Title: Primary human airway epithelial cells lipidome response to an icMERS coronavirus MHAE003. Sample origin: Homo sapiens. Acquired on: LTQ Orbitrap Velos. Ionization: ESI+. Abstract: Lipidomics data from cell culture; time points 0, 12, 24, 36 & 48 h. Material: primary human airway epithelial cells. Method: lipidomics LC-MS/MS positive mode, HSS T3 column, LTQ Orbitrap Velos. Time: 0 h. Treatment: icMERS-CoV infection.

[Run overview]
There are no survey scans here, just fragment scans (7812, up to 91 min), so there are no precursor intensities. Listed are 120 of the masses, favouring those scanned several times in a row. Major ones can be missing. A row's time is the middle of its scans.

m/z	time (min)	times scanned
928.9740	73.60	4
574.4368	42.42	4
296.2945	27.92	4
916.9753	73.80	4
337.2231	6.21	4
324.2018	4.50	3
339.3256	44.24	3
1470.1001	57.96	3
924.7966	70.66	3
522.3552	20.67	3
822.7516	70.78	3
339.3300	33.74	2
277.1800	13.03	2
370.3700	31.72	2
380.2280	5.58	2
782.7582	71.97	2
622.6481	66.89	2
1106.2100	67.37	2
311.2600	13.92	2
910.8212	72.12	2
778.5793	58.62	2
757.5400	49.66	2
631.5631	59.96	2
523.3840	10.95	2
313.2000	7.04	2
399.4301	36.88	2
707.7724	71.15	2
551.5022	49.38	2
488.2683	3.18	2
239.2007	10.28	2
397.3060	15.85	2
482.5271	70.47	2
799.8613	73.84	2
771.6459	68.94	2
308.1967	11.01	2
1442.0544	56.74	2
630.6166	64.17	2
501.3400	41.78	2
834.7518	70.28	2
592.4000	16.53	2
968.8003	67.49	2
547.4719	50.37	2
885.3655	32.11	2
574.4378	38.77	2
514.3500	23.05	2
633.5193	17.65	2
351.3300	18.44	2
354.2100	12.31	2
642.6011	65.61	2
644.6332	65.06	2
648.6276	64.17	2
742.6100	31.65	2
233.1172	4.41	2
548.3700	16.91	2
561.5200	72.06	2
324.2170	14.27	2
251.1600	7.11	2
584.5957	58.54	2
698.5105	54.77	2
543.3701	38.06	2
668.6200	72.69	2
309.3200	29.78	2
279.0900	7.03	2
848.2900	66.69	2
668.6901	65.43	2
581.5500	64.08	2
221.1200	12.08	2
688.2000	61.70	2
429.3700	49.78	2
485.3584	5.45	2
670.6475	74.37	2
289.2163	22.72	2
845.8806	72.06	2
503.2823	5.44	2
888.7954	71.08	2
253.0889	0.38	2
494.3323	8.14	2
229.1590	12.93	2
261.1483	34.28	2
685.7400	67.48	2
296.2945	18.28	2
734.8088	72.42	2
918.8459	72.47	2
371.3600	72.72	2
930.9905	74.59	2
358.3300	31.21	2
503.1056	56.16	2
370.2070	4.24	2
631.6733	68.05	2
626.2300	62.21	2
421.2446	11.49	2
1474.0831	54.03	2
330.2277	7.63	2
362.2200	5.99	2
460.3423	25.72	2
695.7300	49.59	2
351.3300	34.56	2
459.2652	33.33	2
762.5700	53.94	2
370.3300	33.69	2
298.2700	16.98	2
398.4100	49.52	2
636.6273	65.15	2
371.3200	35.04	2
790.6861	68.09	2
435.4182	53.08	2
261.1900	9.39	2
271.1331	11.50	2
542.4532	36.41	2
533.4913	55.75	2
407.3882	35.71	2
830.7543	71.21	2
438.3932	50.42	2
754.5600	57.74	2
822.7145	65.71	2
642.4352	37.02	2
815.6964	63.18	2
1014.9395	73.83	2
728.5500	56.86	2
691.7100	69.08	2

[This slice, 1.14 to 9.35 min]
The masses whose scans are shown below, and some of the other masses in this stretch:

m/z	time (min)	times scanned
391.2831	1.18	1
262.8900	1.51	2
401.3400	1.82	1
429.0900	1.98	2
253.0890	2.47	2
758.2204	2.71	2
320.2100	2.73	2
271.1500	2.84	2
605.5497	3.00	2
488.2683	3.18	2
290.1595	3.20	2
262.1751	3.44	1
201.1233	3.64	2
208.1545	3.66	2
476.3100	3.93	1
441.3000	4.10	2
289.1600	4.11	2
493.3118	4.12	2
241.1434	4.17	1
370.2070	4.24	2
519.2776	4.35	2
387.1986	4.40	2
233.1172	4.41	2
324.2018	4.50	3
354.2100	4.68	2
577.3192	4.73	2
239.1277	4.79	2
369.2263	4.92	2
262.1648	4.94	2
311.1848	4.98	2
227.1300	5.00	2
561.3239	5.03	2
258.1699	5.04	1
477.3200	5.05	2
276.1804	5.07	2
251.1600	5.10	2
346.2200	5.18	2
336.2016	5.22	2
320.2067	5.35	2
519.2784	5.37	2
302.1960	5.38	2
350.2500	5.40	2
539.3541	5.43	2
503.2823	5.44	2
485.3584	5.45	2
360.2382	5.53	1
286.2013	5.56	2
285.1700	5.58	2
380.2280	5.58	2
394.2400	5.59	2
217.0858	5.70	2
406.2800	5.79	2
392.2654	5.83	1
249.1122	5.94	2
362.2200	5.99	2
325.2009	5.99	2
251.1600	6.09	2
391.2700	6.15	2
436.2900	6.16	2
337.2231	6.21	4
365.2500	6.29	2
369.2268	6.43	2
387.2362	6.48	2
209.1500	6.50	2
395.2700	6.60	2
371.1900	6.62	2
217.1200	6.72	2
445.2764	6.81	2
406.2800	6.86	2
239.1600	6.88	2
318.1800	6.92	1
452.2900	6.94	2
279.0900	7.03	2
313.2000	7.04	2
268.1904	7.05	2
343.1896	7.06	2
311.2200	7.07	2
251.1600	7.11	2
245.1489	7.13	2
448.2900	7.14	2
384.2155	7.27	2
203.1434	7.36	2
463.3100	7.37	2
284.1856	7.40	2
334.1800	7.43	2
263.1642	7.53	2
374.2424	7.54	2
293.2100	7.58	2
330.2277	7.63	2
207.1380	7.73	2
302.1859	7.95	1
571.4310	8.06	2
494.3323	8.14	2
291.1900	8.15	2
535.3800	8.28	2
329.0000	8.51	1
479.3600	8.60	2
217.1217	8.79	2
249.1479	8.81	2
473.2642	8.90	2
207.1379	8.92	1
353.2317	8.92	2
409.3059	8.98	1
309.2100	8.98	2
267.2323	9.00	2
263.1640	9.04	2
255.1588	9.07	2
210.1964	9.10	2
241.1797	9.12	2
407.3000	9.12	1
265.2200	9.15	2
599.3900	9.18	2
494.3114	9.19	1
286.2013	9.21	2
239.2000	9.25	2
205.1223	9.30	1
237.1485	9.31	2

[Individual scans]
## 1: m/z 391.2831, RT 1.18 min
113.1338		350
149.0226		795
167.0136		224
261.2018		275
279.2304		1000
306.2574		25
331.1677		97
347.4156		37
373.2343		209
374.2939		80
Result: Ion formula C24H39O4+; adduct and structure open. Likely class: Benzene and substituted derivatives.
Structure candidates for C24H38O4 [M+H]+, most likely first:
  Dioctyl Phthalate, CCCCCCCCOC(=O)c1ccccc1C(=O)OCCCCCCCC: 0.04
  bis(3-methylheptan-3-yl) benzene-1,2-dicarboxylate, CCCCC(C)(CC)OC(=O)c1ccccc1C(=O)OC(C)(CC)CCCC: 0.04
  bis(4-ethylhexyl) benzene-1,2-dicarboxylate, CCC(CC)CCCOC(=O)c1ccccc1C(=O)OCCCC(CC)CC: 0.04
  Diisooctyl phthalate, CC(C)CCCCCOC(=O)c1ccccc1C(=O)OCCCCCC(C)C: 0.03
  something else: 0.85
Peaks:
  m/z 149.0226 C8H5O3+
  m/z 279.2304 C18H31O2+

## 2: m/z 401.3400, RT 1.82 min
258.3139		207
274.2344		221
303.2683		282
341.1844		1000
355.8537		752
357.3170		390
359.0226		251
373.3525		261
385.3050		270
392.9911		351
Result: Tentative composition C27H45O2+. Some main peaks are unassigned, so the spectrum may be mixed.

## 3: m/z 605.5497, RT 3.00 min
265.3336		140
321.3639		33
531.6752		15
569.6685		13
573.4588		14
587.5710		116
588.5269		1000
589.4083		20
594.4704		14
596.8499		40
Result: Ion formula C39H73O4+; adduct and structure open. A better scan would help confirm this.

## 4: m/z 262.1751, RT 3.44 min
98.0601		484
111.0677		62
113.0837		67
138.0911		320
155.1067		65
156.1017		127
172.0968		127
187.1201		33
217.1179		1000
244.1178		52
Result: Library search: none. Ranked ion formulas (unconfirmed): C11H24N3O4+, score 0.18. Precursor loses C2H7N to 217.1179.

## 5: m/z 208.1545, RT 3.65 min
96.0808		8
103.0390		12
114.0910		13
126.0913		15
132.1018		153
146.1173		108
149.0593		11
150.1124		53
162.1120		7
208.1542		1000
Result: Ion formula C9H22NO4+; adduct and structure open.
Structure candidates for C9H22NO4 [M]+, most likely first:
  tris(2-hydroxyethyl)-(2-hydroxypropyl)azanium, CC(O)C[N+](CCO)(CCO)CCO: 0.19
  tris(2-hydroxyethyl)-(3-hydroxypropyl)azanium, OCCC[N+](CCO)(CCO)CCO: 0.09
  something else: 0.72
Peaks:
  m/z 96.0808 C6H10N+
  m/z 103.0390 C4H7O3+
  m/z 114.0910 C6H12NO+
  m/z 126.0913 C7H12NO+
  m/z 132.1018 C6H14NO2+ loss of C3H8O2
  m/z 146.1173 C7H16NO2+ loss of C2H6O2
  m/z 150.1124 C6H16NO3+ loss of C3H6O
  m/z 162.1120 C7H16NO3+ loss of C2H6O
  m/z 208.1542 C9H22NO4+ precursor

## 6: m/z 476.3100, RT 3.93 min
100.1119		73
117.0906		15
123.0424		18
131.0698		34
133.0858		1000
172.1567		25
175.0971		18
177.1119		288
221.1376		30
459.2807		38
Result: Likely decaethylene glycol, OCCOCCOCCOCCOCCOCCOCCOCCOCCOCCO (C20H42O11, [M+NH4]+). Likely class: Organooxygen compounds.
Structure candidates for C20H42O11 [M+NH4]+, most likely first:
  decaethylene glycol, OCCOCCOCCOCCOCCOCCOCCOCCOCCOCCO: 0.85
  something else: 0.15
Peaks:
  m/z 133.0858 C6H13O3+ (*CCOCCOCCO)
  m/z 177.1119 C8H17O4+ (*CCOCCOCCOCCO)

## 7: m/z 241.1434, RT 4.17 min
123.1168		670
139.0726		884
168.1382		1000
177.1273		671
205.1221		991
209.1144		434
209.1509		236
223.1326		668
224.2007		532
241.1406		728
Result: Ion C13H21O4+, likely [M+H]+ of C13H20O4; structure open.
Peaks:
  m/z 123.1168 C9H15+
  m/z 177.1273 C12H17O+ loss of CH2O2 + H2O
  m/z 205.1221 C13H17O2+ loss of 2 H2O
  m/z 223.1326 C13H19O3+ loss of H2O
  m/z 241.1406 C13H21O4+ precursor

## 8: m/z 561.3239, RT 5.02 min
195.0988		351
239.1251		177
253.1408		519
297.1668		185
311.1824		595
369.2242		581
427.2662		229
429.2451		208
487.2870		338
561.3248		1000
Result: Tentative composition C26H50NaO11+.
Peaks:
  m/z 195.0988 C9H16NaO3+
  m/z 239.1251 C11H20NaO4+
  m/z 253.1408 C12H22NaO4+
  m/z 297.1668 C14H26NaO5+
  m/z 311.1824 C15H28NaO5+
  m/z 369.2242 C18H34NaO6+
  m/z 429.2451 C20H38NaO8+
  m/z 561.3248 C26H50NaO11+ precursor

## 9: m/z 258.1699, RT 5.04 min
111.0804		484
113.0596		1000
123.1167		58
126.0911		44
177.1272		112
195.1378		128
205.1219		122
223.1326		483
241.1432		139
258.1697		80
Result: Ion C13H24NO4+, likely [M+NH4]+ of C13H20O4; structure open. Likely class: Lactones.
Peaks:
  m/z 111.0804 C7H11O+
  m/z 113.0596 C6H9O2+
  m/z 123.1167 C9H15+
  m/z 177.1272 C12H17O+
  m/z 195.1378 C12H19O2+ loss of CH5NO2
  m/z 205.1219 C13H17O2+ loss of 2 H2O + NH3
  m/z 223.1326 C13H19O3+ loss of H2O + NH3
  m/z 241.1432 C13H21O4+ loss of NH3
  m/z 258.1697 C13H24NO4+ precursor

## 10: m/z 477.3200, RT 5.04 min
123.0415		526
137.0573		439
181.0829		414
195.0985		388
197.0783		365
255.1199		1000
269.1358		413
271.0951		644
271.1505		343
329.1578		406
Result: Tentative composition C28H45O6+. A better scan would help confirm this. Some main peaks are unassigned, so the spectrum may be mixed.

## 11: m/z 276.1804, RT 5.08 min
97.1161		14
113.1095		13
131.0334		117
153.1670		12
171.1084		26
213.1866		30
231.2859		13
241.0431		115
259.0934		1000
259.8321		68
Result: Tentative composition C13H26NO5+. This ion alone may not settle the call. Some main peaks are unassigned, so the spectrum may be mixed.

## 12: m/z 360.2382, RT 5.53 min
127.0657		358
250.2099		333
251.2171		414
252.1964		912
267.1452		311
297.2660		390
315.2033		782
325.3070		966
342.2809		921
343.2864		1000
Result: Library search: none. No confident formula.

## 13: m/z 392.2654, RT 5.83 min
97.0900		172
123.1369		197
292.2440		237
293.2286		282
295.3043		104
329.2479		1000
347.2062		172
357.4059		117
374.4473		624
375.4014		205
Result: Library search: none. No confident formula. Precursor loses C2H7N to 347.2062.

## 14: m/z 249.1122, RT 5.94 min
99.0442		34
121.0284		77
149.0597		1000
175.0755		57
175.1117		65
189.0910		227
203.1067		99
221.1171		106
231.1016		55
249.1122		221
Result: Ion formula C14H17O4+; adduct and structure open.
Peaks:
  m/z 121.0284 C7H5O2+
  m/z 149.0597 C9H9O2+
  m/z 175.0755 C11H11O2+ loss of C3H6O2
  m/z 175.1117 C12H15O+ loss of C2H2O3
  m/z 189.0910 C12H13O2+ loss of C2H4O2
  m/z 203.1067 C13H15O2+ loss of CH2O2
  m/z 221.1171 C13H17O3+ loss of CO
  m/z 231.1016 C14H15O3+ loss of H2O
  m/z 249.1122 C14H17O4+ precursor

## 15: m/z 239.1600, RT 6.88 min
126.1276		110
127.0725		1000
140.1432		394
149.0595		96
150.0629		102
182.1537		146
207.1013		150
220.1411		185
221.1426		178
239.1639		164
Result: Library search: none. No confident formula.

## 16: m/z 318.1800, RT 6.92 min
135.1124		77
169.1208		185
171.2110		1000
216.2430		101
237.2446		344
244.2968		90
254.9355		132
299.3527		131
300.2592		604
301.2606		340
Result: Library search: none. No confident formula. Fragments with one fitting formula: 135.1124 C5H15N2O2+.

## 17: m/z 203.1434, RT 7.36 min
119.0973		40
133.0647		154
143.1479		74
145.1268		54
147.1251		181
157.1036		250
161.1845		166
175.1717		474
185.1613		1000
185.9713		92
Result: Tentative composition C14H19O+. May be an in-source fragment. Some main peaks are unassigned, so the spectrum may be mixed.

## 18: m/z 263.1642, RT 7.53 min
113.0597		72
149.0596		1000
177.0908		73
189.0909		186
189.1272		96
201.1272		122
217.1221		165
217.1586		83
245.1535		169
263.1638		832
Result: Ion C16H23O3+, likely [M+H]+ of C16H22O3; structure open.
Peaks:
  m/z 113.0597 C6H9O2+
  m/z 149.0596 C9H9O2+
  m/z 177.0908 C11H13O2+ loss of C5H10O
  m/z 189.0909 C12H13O2+ loss of C4H10O
  m/z 189.1272 C13H17O+ loss of C3H6O2
  m/z 201.1272 C14H17O+ loss of C2H6O2
  m/z 217.1221 C14H17O2+ loss of C2H6O
  m/z 217.1586 C15H21O+ loss of CH2O2
  m/z 245.1535 C16H21O2+ loss of H2O
  m/z 263.1638 C16H23O3+ precursor

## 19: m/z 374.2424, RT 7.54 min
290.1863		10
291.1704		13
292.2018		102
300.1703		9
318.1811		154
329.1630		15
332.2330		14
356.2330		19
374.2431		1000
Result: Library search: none. Ranked ion formulas (unconfirmed): C21H32N3O3+, score 0.78; C17H38NNaO4P+, score 0.12. The first would be C21H31N3O3 as [M+H]+. If C21H32N3O3+: peaks explained: 356.2330 C21H30N3O2+, 332.2330 C19H30N3O2+, 318.1811 C17H24N3O3+, 300.1703 C17H22N3O2+, 292.2018 C16H26N3O2+, 291.1704 C16H23N2O3+, 290.1863 C16H24N3O2+. Precursor loses H2O to 356.2330, C4H8 to 318.1811.

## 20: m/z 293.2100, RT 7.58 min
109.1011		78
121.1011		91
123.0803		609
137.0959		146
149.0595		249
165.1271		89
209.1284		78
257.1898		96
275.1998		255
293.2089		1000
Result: Ion formula C18H29O3+; adduct and structure open.
Peaks:
  m/z 109.1011 C8H13+
  m/z 121.1011 C9H13+
  m/z 123.0803 C8H11O+
  m/z 137.0959 C9H13O+
  m/z 149.0595 C9H9O2+
  m/z 165.1271 C11H17O+
  m/z 257.1898 C18H25O+ loss of 2 H2O
  m/z 275.1998 C18H27O2+ loss of H2O
  m/z 293.2089 C18H29O3+ precursor

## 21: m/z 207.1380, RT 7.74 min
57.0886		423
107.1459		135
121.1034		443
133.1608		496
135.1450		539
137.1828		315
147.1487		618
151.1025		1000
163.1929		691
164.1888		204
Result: Ion formula C13H19O2+; adduct and structure open. A better scan would help confirm this. Some main peaks are unassigned, so the spectrum may be mixed.

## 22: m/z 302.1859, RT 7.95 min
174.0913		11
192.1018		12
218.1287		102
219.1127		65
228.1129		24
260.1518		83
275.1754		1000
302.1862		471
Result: Ion C17H24N3O2+, likely [M+H]+ of C17H23N3O2; structure open.
Peaks:
  m/z 218.1287 C12H16N3O+ loss of C5H8O
  m/z 219.1127 C12H15N2O2+ loss of C5H9N
  m/z 275.1754 C16H23N2O2+ loss of HCN
  m/z 302.1862 C17H24N3O2+ precursor

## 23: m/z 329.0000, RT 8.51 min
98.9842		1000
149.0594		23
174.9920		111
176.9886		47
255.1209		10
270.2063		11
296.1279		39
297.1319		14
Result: Ion C10H14KN2O4S2+, likely [M+K]+ of C10H14N2O4S2; structure open. Likely class: Benzene and substituted derivatives.
Peaks:
  m/z 98.9842 C2H4KO2+
  m/z 176.9886 C6H6KN2S+

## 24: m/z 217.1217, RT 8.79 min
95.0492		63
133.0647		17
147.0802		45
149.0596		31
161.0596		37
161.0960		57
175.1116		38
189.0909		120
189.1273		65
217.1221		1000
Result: Ion formula C14H17O2+; adduct and structure open.
Peaks:
  m/z 95.0492 C6H7O+
  m/z 133.0647 C9H9O+ loss of C5H8O
  m/z 147.0802 C10H11O+ loss of C4H6O
  m/z 149.0596 C9H9O2+ loss of C5H8
  m/z 161.0596 C10H9O2+ loss of C4H8
  m/z 161.0960 C11H13O+ loss of C3H4O
  m/z 175.1116 C12H15O+ loss of C2H2O
  m/z 189.0909 C12H13O2+ loss of C2H4
  m/z 189.1273 C13H17O+ loss of CO
  m/z 217.1221 C14H17O2+ precursor

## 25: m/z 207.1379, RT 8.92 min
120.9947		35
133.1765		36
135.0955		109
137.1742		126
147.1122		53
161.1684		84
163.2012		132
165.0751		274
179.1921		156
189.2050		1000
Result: Ion formula C13H19O2+; adduct and structure open. A better scan would help confirm this. Some main peaks are unassigned, so the spectrum may be mixed.

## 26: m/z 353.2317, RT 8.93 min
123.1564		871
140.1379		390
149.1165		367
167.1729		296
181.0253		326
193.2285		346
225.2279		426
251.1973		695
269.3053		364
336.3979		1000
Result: Ion formula C20H33O5+; adduct and structure open. A better scan would help confirm this. Some main peaks are unassigned, so the spectrum may be mixed.

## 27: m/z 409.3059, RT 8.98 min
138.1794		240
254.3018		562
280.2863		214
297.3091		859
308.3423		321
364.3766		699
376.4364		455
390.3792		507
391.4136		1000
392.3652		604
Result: Tentative composition C23H41N2O4+. A better scan would help confirm this. Some main peaks are unassigned, so the spectrum may be mixed.

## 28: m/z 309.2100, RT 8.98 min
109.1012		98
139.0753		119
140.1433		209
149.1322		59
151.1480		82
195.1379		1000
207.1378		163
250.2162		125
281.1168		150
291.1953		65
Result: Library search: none. No confident formula. Fragments with one fitting formula: 151.1480 C11H19+, 149.1322 C11H17+, 140.1433 C9H18N+, 109.1012 C8H13+.

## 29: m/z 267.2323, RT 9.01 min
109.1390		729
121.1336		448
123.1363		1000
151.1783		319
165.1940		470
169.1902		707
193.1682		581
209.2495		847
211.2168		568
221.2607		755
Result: Tentative composition C17H31O2+. A better scan would help confirm this. Some main peaks are unassigned, so the spectrum may be mixed.

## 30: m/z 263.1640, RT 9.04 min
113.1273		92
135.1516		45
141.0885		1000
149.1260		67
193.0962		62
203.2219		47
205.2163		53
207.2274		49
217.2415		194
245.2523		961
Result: Ion formula C16H23O3+; adduct and structure open. A better scan would help confirm this. Some main peaks are unassigned, so the spectrum may be mixed.

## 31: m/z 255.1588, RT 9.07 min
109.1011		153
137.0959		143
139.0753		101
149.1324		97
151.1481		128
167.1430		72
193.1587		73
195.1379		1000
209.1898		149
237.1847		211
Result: Ion C14H23O4+, likely [M+H]+ of C14H22O4; structure open. A better scan would help confirm this.
Peaks:
  m/z 109.1011 C8H13+
  m/z 137.0959 C9H13O+
  m/z 139.0753 C8H11O2+
  m/z 149.1324 C11H17+
  m/z 151.1481 C11H19+
  m/z 167.1430 C11H19O+ loss of C3H4O3
  m/z 193.1587 C13H21O+ loss of CH2O3
  m/z 195.1379 C12H19O2+ loss of C2H4O2

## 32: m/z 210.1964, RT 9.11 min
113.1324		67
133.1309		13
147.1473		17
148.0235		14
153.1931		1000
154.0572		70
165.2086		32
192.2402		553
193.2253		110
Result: Ion formula C12H24N3+; adduct and structure open. A better scan would help confirm this. Some main peaks are unassigned, so the spectrum may be mixed.

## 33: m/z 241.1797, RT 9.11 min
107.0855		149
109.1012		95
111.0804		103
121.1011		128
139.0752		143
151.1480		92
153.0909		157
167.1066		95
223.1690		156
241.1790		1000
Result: Ion formula C14H25O3+; adduct and structure open.
Peaks:
  m/z 107.0855 C8H11+
  m/z 109.1012 C8H13+
  m/z 111.0804 C7H11O+
  m/z 121.1011 C9H13+
  m/z 139.0752 C8H11O2+
  m/z 151.1480 C11H19+ loss of C3H6O3
  m/z 153.0909 C9H13O2+ loss of C5H12O
  m/z 167.1066 C10H15O2+ loss of C4H10O
  m/z 223.1690 C14H23O2+ loss of H2O
  m/z 241.1790 C14H25O3+ precursor

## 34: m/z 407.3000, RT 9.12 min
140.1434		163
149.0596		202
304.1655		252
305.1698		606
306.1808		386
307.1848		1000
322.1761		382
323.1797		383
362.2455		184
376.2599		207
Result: Tentative composition C22H39N4O3+. A better scan would help confirm this.

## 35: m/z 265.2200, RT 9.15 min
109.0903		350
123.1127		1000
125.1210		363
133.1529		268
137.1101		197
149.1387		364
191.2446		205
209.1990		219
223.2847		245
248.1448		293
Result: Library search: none. No confident formula.

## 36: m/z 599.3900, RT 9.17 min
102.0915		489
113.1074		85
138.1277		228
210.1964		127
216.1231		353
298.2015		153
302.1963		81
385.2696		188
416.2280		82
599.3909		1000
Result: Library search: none. No confident formula. Fragments with one fitting formula: 138.1277 C9H16N+, 113.1074 C6H13N2+.

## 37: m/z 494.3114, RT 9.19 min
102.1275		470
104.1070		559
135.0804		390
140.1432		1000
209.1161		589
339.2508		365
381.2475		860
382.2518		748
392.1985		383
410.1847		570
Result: Tentative composition C27H44NO7+. A better scan would help confirm this.
Peaks:
  m/z 135.0804 C9H11O+
  m/z 209.1161 C12H17O3+
  m/z 339.2508 C20H35O4+
  m/z 382.2518 C25H34O3+•

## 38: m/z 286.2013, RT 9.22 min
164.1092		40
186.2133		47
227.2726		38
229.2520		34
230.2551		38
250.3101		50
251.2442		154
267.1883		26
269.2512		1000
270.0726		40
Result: Ion formula C15H28NO4+; adduct and structure open. A better scan would help confirm this. Some main peaks are unassigned, so the spectrum may be mixed.

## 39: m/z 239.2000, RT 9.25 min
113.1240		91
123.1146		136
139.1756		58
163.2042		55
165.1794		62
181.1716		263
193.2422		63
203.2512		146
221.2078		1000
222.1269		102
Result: Tentative composition C15H27O2+. Some main peaks are unassigned, so the spectrum may be mixed.

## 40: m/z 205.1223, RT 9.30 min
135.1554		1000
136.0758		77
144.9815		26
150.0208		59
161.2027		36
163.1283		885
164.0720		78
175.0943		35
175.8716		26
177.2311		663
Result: Ion formula C13H17O2+; adduct and structure open. A better scan would help confirm this. Some main peaks are unassigned, so the spectrum may be mixed.

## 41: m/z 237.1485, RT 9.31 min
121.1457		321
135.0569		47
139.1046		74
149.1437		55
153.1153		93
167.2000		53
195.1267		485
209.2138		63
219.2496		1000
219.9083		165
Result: Tentative composition C14H21O3+. A better scan would help confirm this. Some main peaks are unassigned, so the spectrum may be mixed.

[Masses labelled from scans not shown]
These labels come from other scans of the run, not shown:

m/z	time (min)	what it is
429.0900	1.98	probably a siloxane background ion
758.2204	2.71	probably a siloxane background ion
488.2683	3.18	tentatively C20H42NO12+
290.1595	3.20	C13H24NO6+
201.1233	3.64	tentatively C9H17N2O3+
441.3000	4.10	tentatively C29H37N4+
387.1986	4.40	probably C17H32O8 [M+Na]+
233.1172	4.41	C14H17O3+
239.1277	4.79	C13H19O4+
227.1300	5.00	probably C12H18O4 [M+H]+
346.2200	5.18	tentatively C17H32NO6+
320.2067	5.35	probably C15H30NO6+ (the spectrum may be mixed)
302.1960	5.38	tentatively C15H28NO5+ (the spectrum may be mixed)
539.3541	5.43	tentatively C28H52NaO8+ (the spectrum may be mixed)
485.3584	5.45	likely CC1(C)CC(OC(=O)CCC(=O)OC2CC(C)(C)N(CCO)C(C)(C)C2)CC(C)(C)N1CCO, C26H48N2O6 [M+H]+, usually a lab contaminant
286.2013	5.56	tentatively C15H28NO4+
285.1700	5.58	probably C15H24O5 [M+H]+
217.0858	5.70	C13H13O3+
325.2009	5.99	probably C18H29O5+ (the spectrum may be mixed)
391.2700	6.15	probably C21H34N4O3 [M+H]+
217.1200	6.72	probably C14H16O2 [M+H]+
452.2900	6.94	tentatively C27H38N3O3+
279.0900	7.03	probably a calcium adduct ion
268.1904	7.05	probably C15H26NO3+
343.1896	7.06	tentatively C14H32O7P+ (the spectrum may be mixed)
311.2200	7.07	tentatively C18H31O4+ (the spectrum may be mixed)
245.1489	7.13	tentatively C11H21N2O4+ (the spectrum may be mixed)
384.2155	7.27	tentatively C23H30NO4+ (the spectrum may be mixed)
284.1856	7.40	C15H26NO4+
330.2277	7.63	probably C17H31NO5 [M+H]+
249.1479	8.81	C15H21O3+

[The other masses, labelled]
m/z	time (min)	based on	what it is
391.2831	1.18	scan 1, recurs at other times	C24H39O4+ (perhaps background, or a peak's tail)
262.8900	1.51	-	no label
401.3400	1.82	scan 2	tentatively C27H45O2+ (the spectrum may be mixed)
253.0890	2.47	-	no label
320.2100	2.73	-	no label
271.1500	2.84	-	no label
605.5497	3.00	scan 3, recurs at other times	probably C39H73O4+ (perhaps background, or a peak's tail)
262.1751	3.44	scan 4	no label
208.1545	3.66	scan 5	C9H22NO4+
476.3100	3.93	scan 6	likely decaethylene glycol, C20H42O11 [M+NH4]+, usually a lab contaminant
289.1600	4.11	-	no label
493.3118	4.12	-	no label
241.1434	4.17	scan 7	probably C13H20O4 [M+H]+
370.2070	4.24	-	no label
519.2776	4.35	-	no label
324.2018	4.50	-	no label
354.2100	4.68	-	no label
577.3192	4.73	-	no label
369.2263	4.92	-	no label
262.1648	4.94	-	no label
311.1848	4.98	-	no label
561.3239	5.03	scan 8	tentatively C26H50NaO11+
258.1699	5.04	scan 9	probably C13H20O4 [M+NH4]+
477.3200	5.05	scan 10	tentatively C28H45O6+ (the spectrum may be mixed)
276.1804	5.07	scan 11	tentatively C13H26NO5+ (the spectrum may be mixed)
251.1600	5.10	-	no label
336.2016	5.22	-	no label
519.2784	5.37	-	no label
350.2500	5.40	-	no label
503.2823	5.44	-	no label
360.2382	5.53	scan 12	no label
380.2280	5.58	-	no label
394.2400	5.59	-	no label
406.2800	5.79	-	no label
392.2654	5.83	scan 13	no label
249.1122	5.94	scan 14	C14H17O4+
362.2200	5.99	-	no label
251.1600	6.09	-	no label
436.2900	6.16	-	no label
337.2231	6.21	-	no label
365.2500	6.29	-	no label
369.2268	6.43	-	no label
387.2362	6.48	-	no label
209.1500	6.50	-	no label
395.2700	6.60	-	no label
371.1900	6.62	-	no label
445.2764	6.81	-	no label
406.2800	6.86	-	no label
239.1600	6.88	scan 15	no label
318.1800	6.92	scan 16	no label
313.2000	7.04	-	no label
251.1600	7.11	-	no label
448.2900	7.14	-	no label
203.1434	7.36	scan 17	tentatively C14H19O+ (the spectrum may be mixed)
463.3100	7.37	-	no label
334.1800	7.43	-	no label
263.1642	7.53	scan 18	probably C16H22O3 [M+H]+
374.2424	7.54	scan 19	no label
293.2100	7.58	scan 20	C18H29O3+
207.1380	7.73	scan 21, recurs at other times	probably C13H19O2+ (the spectrum may be mixed) (perhaps background, or a peak's tail)
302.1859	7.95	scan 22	probably C17H23N3O2 [M+H]+
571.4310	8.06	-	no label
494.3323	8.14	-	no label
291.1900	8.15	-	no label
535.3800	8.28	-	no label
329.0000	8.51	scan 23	probably C10H14N2O4S2 [M+K]+
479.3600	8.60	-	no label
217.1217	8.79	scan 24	C14H17O2+
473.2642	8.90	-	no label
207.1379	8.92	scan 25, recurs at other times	probably C13H19O2+ (the spectrum may be mixed) (perhaps background, or a peak's tail)
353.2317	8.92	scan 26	probably C20H33O5+ (the spectrum may be mixed)
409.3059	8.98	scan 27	tentatively C23H41N2O4+ (the spectrum may be mixed)
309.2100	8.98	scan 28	no label
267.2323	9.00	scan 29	tentatively C17H31O2+ (the spectrum may be mixed)
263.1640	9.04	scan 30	probably C16H23O3+ (the spectrum may be mixed)
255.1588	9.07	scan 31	probably C14H22O4 [M+H]+
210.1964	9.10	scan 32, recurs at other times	probably C12H24N3+ (the spectrum may be mixed) (perhaps background, or a peak's tail)
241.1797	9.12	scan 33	C14H25O3+
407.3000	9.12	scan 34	tentatively C22H39N4O3+
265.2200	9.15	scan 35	no label
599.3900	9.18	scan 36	no label
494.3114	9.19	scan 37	tentatively C27H44NO7+
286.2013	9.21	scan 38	probably C15H28NO4+ (the spectrum may be mixed)
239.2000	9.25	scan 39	tentatively C15H27O2+ (the spectrum may be mixed)
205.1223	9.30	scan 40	probably C13H17O2+ (the spectrum may be mixed)
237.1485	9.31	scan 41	tentatively C14H21O3+ (the spectrum may be mixed)